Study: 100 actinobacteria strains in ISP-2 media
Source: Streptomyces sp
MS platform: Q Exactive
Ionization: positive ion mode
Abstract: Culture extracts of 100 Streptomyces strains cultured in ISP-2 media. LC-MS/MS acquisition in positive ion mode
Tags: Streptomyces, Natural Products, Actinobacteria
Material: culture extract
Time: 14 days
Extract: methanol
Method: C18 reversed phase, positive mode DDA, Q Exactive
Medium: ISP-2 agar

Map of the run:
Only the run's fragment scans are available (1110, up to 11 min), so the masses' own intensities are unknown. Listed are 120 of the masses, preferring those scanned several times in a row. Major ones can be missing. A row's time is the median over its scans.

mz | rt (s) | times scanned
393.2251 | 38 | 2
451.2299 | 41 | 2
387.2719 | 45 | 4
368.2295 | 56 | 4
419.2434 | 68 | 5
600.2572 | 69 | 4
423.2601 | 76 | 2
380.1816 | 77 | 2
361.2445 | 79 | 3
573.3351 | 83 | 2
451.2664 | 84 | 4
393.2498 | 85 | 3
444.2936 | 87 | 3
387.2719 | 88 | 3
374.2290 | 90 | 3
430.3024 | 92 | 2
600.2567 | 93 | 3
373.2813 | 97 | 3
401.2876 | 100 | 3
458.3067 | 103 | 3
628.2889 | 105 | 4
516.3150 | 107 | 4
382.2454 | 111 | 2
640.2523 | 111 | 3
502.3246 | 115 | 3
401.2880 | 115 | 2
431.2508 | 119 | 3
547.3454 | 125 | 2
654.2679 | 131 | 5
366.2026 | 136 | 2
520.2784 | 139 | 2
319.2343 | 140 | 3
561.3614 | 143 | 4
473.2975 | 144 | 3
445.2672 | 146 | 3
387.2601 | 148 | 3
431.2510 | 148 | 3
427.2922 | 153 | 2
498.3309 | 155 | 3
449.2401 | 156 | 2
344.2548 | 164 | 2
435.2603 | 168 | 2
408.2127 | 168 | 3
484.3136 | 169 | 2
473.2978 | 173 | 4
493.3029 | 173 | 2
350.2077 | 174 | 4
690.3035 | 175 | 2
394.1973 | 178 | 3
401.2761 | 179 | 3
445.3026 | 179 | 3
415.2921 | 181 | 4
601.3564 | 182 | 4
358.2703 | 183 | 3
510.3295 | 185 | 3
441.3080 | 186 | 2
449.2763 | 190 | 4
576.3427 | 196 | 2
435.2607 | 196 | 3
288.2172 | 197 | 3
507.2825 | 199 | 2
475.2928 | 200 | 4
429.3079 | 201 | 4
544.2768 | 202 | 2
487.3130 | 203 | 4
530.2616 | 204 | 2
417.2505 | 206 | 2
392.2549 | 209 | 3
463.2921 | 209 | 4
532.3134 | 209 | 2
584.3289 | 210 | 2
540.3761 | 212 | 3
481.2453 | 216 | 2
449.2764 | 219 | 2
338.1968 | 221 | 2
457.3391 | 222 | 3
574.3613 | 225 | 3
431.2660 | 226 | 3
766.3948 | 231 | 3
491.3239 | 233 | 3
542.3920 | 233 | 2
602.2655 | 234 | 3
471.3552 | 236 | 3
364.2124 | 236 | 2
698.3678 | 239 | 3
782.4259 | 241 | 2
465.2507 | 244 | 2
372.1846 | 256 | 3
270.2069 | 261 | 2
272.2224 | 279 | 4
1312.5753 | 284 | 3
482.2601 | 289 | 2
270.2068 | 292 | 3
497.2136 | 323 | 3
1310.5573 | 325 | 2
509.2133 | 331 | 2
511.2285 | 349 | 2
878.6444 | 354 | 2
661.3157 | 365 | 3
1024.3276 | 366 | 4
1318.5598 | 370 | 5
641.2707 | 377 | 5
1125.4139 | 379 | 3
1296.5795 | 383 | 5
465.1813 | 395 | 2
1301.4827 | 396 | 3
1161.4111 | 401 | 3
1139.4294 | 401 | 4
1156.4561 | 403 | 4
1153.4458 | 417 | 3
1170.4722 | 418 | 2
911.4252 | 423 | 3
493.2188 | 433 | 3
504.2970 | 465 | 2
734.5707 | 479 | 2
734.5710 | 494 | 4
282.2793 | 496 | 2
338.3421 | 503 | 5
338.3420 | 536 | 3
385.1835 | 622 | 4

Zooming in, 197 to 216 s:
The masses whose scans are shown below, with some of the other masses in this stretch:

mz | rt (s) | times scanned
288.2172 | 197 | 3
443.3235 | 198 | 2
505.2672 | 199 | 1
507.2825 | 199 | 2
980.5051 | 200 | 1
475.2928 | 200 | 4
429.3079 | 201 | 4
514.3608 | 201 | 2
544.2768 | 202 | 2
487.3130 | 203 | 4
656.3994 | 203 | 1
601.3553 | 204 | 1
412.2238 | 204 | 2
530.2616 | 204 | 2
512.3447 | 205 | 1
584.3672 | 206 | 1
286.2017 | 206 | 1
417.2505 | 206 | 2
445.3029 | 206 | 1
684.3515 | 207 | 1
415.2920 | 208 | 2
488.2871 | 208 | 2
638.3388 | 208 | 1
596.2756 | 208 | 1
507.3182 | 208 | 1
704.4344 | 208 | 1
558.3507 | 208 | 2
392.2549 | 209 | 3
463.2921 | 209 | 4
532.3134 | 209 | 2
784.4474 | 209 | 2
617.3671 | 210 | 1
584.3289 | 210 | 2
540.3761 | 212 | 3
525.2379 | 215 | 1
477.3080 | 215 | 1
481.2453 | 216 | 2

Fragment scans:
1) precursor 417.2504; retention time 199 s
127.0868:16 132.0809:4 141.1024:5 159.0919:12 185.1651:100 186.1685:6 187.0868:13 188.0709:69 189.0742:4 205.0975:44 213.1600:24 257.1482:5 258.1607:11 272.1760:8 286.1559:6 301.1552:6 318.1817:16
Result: [M+H]+ of C22H32N4O4; a weak lead is CC(C)CC(NC(=O)C(N)C(C)C)C(=O)NC(Cc1c[nH]c2ccccc12)C(=O)O or something close to it.
Peaks: 318.1817: C17H24N3O3+ (C5H9NO lost) | 301.1552: C17H21N2O3+ | 286.1559: C16H20N3O2+ | 272.1760: C16H22N3O+ | 258.1607: C15H20N3O+ | 213.1600: C11H21N2O2+ | 205.0975: C11H13N2O2+ | 188.0709: C11H10NO2+ | 187.0868: C11H11N2O+ | 185.1651: C10H21N2O+ | 159.0919: C10H11N2+ | 141.1024: C7H13N2O+ | 132.0809: C9H10N+ | 127.0868: C6H11N2O+

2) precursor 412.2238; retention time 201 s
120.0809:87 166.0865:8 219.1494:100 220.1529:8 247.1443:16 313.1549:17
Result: Likely formula C23H29N3O4 ([M+H]+, ion C23H30N3O4+).
Peaks: 313.1549: C18H21N2O3+ (C5H9NO lost) | 247.1443: C14H19N2O2+ | 219.1494: C13H19N2O+ | 166.0865: C9H12NO2+ | 120.0809: C8H10N+
Chance of each structure for C23H29N3O4 [M+H]+: Val-Phe-Phe, CC(C)C(N)C(=O)NC(Cc1ccccc1)C(=O)NC(Cc1ccccc1)C(=O)O 0.22 | Phe-Val-Phe, CC(C)C(NC(=O)C(N)Cc1ccccc1)C(=O)NC(Cc1ccccc1)C(=O)O 0.07 | not listed 0.71

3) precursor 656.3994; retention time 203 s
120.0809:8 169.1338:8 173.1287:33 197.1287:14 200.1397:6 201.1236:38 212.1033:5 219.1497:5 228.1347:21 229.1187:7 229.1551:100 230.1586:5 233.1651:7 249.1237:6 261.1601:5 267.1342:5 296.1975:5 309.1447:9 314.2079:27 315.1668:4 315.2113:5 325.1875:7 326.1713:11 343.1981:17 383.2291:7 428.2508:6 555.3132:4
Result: Low-mass fragments fit 173.1287 C8H17N2O2+, 169.1338 C9H17N2O+, 120.0809 C8H10N+. Candidate ion formulas, none certain: C30H54N7O9+ 0.14. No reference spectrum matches.

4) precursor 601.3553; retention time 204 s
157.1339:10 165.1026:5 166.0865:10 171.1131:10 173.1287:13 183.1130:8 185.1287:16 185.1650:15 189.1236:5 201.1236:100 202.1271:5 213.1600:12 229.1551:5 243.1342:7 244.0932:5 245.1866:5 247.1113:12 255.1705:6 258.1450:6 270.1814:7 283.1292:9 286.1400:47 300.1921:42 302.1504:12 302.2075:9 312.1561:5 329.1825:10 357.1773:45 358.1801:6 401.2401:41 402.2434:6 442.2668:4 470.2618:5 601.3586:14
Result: Likely formula C27H48N6O9 ([M+H]+, ion C27H49N6O9+).
Peaks: 601.3586: C27H49N6O9+ (precursor) | 470.2618: C21H36N5O7+ | 442.2668: C20H36N5O6+ | 401.2401: C18H33N4O6+ | 357.1773: C15H25N4O6+ | 329.1825: C14H25N4O5+ | 312.1561: C14H22N3O5+ | 302.2075: C14H28N3O4+ | 302.1504: C16H20N3O3+ | 300.1921: C14H26N3O4+ | 286.1400: C12H20N3O5+ | 283.1292: C13H19N2O5+ | 270.1814: C13H24N3O3+ | 258.1450: C11H20N3O4+ | 255.1705: C13H23N2O3+ | 247.1113: C18H15O+ | 245.1866: C12H25N2O3+ | 244.0932: C9H14N3O5+ | 243.1342: C11H19N2O4+ | 229.1551: C11H21N2O3+ | 213.1600: C11H21N2O2+ | 201.1236: C9H17N2O3+ | 189.1236: C8H17N2O3+ | 185.1650: C10H21N2O+ | 185.1287: C9H17N2O2+ | 183.1130: C9H15N2O2+ | 173.1287: C8H17N2O2+ | 171.1131: C8H15N2O2+ | 166.0865: C9H12NO2+ | 165.1026: C9H13N2O+ | 157.1339: C8H17N2O+

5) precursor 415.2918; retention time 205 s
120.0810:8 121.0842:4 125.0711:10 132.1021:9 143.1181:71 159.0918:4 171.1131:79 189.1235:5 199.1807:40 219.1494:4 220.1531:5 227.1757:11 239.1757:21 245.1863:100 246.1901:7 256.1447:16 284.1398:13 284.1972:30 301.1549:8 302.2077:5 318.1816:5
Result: Likely formula C20H38N4O5 ([M+H]+, ion C20H39N4O5+).
Peaks: 302.2077: C14H28N3O4+ | 284.1972: C14H26N3O3+ | 245.1863: C12H25N2O3+ | 239.1757: C13H23N2O2+ | 227.1757: C12H23N2O2+ | 219.1494: C13H19N2O+ | 199.1807: C11H23N2O+ | 189.1235: C8H17N2O3+ | 171.1131: C8H15N2O2+ | 159.0918: C10H11N2+ | 143.1181: C7H15N2O+ | 132.1021: C6H14NO2+ | 125.0711: C6H9N2O+ | 120.0810: C8H10N+

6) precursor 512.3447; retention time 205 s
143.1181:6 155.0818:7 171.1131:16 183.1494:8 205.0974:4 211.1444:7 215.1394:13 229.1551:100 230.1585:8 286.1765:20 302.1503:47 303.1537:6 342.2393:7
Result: Ion formula probably C25H46N5O6+.
Peaks: 342.2393: C17H32N3O4+ | 286.1765: C13H24N3O4+ | 229.1551: C11H21N2O3+ | 215.1394: C10H19N2O3+ | 211.1444: C11H19N2O2+ | 205.0974: C11H13N2O2+ | 183.1494: C10H19N2O+ | 171.1131: C8H15N2O2+ | 155.0818: C7H11N2O2+ | 143.1181: C7H15N2O+

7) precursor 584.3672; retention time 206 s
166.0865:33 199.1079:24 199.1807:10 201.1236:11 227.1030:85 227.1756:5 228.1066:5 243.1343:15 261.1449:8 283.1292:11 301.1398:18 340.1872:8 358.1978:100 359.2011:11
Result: Low-mass fragments fit 166.0865 C9H12NO2+. No confident formula. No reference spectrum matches.

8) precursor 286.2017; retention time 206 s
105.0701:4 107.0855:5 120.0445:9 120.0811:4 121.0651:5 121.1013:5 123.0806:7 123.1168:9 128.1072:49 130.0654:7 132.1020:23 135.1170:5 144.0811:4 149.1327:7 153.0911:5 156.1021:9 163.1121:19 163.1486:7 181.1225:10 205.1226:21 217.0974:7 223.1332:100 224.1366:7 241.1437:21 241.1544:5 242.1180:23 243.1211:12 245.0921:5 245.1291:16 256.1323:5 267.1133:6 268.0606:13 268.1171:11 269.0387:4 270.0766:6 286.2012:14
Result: Losses from the precursor: C2H7N to 241.1437. Low-mass fragments fit 163.1486 C12H19+, 156.1021 C8H14NO2+, 149.1327 C11H17+, 132.1020 C6H14NO2+, 128.1072 C7H14NO+, 123.1168 C9H15+, 123.0806 C8H11O+, 121.1013 C9H13+, 107.0855 C8H11+. Candidate ion formulas, none certain: C15H28NO4+ 0.22. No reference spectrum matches.

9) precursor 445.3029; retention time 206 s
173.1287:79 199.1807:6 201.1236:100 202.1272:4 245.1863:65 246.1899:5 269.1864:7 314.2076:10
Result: Likely formula C21H40N4O6 ([M+H]+, ion C21H41N4O6+).
Peaks: 314.2076: C15H28N3O4+ | 269.1864: C14H25N2O3+ | 245.1863: C12H25N2O3+ | 201.1236: C9H17N2O3+ | 199.1807: C11H23N2O+ | 173.1287: C8H17N2O2+

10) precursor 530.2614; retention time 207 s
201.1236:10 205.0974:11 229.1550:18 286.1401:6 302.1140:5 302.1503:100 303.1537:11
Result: Likely formula C26H35N5O7 ([M+H]+, ion C26H36N5O7+).
Peaks: 302.1503: C16H20N3O3+ | 302.1140: C15H16N3O4+ | 286.1401: C12H20N3O5+ | 229.1550: C11H21N2O3+ | 205.0974: C11H13N2O2+ | 201.1236: C9H17N2O3+
Chance of each structure for C26H35N5O7 [M+H]+: CCC(C)C(NC(=O)C(N)CC(=O)O)C(=O)N1CCCC1C(=O)NC(Cc1c[nH]c2ccccc12)C(=O)O (in silico) 0.06 | CC(C)CC(NC(=O)C(N)CC(=O)O)C(=O)N1CCCC1C(=O)NC(Cc1c[nH]c2ccccc12)C(=O)O (in silico) 0.05 | not listed 0.89

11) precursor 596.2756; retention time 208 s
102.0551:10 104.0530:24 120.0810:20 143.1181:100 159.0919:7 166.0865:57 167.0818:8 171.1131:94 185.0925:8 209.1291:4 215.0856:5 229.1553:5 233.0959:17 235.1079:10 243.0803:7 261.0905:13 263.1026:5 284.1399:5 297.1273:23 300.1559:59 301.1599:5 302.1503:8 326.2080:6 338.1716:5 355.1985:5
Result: Likely formula C27H41N5O8S ([M+H]+, ion C27H42N5O8S+).
Peaks: 355.1985: C16H27N4O5+ | 338.1716: C16H24N3O5+ | 326.2080: C16H28N3O4+ | 300.1559: C13H22N3O5+ | 263.1026: C13H15N2O4+ | 235.1079: C12H15N2O3+ | 229.1553: C11H21N2O3+ | 209.1291: C11H17N2O2+ | 185.0925: C8H13N2O3+ | 171.1131: C8H15N2O2+ | 167.0818: C8H11N2O2+ | 166.0865: C9H12NO2+ | 159.0919: C10H11N2+ | 143.1181: C7H15N2O+ | 120.0810: C8H10N+ | 104.0530: C4H10NS+ | 102.0551: C4H8NO2+
Chance of each structure for C27H41N5O8S [M+H]+: CSCCC(NC(=O)C(Cc1ccccc1)NC(=O)C(CCC(=O)O)NC(=O)C(CCCCN)NC(C)=O)C(=O)O (in silico) 0.08 | CSCCC(NC(=O)C(CCC(=O)O)NC(=O)C(Cc1ccccc1)NC(=O)C(NC(=O)C(C)N)C(C)C)C(=O)O (in silico) 0.03 | not listed 0.89

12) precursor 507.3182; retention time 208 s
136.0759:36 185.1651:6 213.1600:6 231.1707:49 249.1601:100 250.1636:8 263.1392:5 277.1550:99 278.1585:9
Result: Low-mass fragments fit 136.0759 C8H10NO+. Possible markers: 136.0759 (tyrosine immonium). Candidate ion formulas, none certain: C26H43N4O6+ 0.48. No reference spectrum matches.

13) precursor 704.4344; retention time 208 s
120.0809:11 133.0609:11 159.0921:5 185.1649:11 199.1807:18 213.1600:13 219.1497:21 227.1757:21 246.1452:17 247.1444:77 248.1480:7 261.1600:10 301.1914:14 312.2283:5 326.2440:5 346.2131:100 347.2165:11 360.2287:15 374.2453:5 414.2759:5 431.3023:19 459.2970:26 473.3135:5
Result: Ion formula probably C35H58N7O8+.
Peaks: 473.3135: C26H41N4O4+ | 414.2759: C24H36N3O3+ | 360.2287: C20H30N3O3+ | 346.2131: C19H28N3O3+ | 326.2440: C17H32N3O3+ | 312.2283: C16H30N3O3+ | 301.1914: C18H25N2O2+ | 261.1600: C15H21N2O2+ | 247.1444: C14H19N2O2+ | 246.1452: C10H20N3O4+ | 227.1757: C12H23N2O2+ | 219.1497: C13H19N2O+ | 213.1600: C11H21N2O2+ | 199.1807: C11H23N2O+ | 185.1649: C10H21N2O+ | 159.0921: C10H11N2+ | 133.0609: C4H9N2O3+ | 120.0809: C8H10N+

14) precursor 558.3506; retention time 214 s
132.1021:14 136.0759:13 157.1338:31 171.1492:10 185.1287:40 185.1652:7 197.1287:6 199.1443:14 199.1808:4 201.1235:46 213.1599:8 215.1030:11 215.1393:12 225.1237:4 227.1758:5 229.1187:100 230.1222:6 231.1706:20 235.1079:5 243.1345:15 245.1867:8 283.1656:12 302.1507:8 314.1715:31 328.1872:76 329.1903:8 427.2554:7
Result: Likely formula C26H47N5O8 ([M+H]+, ion C26H48N5O8+).
Peaks: 427.2554: C20H35N4O6+ | 328.1872: C15H26N3O5+ | 314.1715: C14H24N3O5+ | 302.1507: C16H20N3O3+ | 283.1656: C14H23N2O4+ | 245.1867: C12H25N2O3+ | 243.1345: C11H19N2O4+ | 235.1079: C12H15N2O3+ | 231.1706: C11H23N2O3+ | 229.1187: C10H17N2O4+ | 227.1758: C12H23N2O2+ | 225.1237: C11H17N2O3+ | 215.1393: C10H19N2O3+ | 215.1030: C9H15N2O4+ | 213.1599: C11H21N2O2+ | 201.1235: C9H17N2O3+ | 199.1808: C11H23N2O+ | 199.1443: C10H19N2O2+ | 197.1287: C10H17N2O2+ | 185.1652: C10H21N2O+ | 185.1287: C9H17N2O2+ | 171.1492: C9H19N2O+ | 157.1338: C8H17N2O+ | 136.0759: C8H10NO+ | 132.1021: C6H14NO2+

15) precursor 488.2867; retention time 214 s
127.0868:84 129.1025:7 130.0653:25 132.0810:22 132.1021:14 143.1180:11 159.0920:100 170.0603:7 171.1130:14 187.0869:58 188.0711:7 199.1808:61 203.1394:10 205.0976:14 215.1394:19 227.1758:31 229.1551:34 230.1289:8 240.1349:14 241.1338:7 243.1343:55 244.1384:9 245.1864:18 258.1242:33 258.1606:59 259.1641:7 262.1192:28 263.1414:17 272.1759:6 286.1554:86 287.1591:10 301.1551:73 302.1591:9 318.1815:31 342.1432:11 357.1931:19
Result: Likely formula C25H37N5O5 ([M+H]+, ion C25H38N5O5+).
Peaks: 357.1931: C19H25N4O3+ | 318.1815: C17H24N3O3+ | 301.1551: C17H21N2O3+ | 286.1554: C16H20N3O2+ | 272.1759: C16H22N3O+ | 263.1414: C17H17N3+• | 262.1192: C13H16N3O3+ | 258.1606: C15H20N3O+ | 258.1242: C14H16N3O2+ | 245.1864: C12H25N2O3+ | 243.1343: C11H19N2O4+ | 241.1338: C15H17N2O+ | 240.1349: C11H18N3O3+ | 230.1289: C13H16N3O+ | 229.1551: C11H21N2O3+ | 227.1758: C12H23N2O2+ | 215.1394: C10H19N2O3+ | 205.0976: C11H13N2O2+ | 203.1394: C9H19N2O3+ | 199.1808: C11H23N2O+ | 188.0711: C11H10NO2+ | 187.0869: C11H11N2O+ | 171.1130: C8H15N2O2+ | 170.0603: C11H8NO+ | 159.0920: C10H11N2+ | 143.1180: C7H15N2O+ | 132.1021: C6H14NO2+ | 132.0810: C9H10N+ | 130.0653: C9H8N+ | 129.1025: C6H13N2O+ | 127.0868: C6H11N2O+

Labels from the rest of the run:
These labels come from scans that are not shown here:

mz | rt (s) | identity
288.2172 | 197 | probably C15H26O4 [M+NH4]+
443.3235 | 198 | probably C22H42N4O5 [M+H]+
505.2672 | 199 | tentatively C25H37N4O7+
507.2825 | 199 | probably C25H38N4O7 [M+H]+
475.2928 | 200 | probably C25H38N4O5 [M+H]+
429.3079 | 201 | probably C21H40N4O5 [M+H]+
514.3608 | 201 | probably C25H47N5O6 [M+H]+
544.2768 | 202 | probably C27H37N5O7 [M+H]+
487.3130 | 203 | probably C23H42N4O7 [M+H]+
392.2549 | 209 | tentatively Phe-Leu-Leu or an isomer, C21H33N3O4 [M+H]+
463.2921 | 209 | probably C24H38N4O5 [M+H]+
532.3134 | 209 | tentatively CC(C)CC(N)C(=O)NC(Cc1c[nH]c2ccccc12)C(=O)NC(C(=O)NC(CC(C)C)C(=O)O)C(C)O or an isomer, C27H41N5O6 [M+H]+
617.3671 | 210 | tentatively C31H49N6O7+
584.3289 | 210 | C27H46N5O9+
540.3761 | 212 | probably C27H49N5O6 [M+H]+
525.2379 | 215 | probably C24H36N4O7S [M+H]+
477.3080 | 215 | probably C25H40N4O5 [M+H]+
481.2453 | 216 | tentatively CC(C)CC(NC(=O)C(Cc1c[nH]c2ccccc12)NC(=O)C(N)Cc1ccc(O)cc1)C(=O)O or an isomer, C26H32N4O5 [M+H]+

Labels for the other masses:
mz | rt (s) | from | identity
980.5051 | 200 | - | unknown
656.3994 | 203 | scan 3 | unknown
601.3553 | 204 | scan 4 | probably C27H48N6O9 [M+H]+
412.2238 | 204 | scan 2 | probably C23H29N3O4 [M+H]+
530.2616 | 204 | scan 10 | probably C26H35N5O7 [M+H]+
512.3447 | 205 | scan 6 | tentatively C25H46N5O6+
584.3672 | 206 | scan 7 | unknown
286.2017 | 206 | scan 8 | unknown
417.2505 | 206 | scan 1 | tentatively CC(C)CC(NC(=O)C(N)C(C)C)C(=O)NC(Cc1c[nH]c2ccccc12)C(=O)O or an isomer, C22H32N4O4 [M+H]+
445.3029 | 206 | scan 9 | probably C21H40N4O6 [M+H]+
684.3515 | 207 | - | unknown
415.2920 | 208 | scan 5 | probably C20H38N4O5 [M+H]+
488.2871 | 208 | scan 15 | probably C25H37N5O5 [M+H]+
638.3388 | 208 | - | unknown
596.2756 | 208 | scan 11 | probably C27H41N5O8S [M+H]+
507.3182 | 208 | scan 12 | unknown
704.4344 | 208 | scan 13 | tentatively C35H58N7O8+
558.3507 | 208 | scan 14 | probably C26H47N5O8 [M+H]+
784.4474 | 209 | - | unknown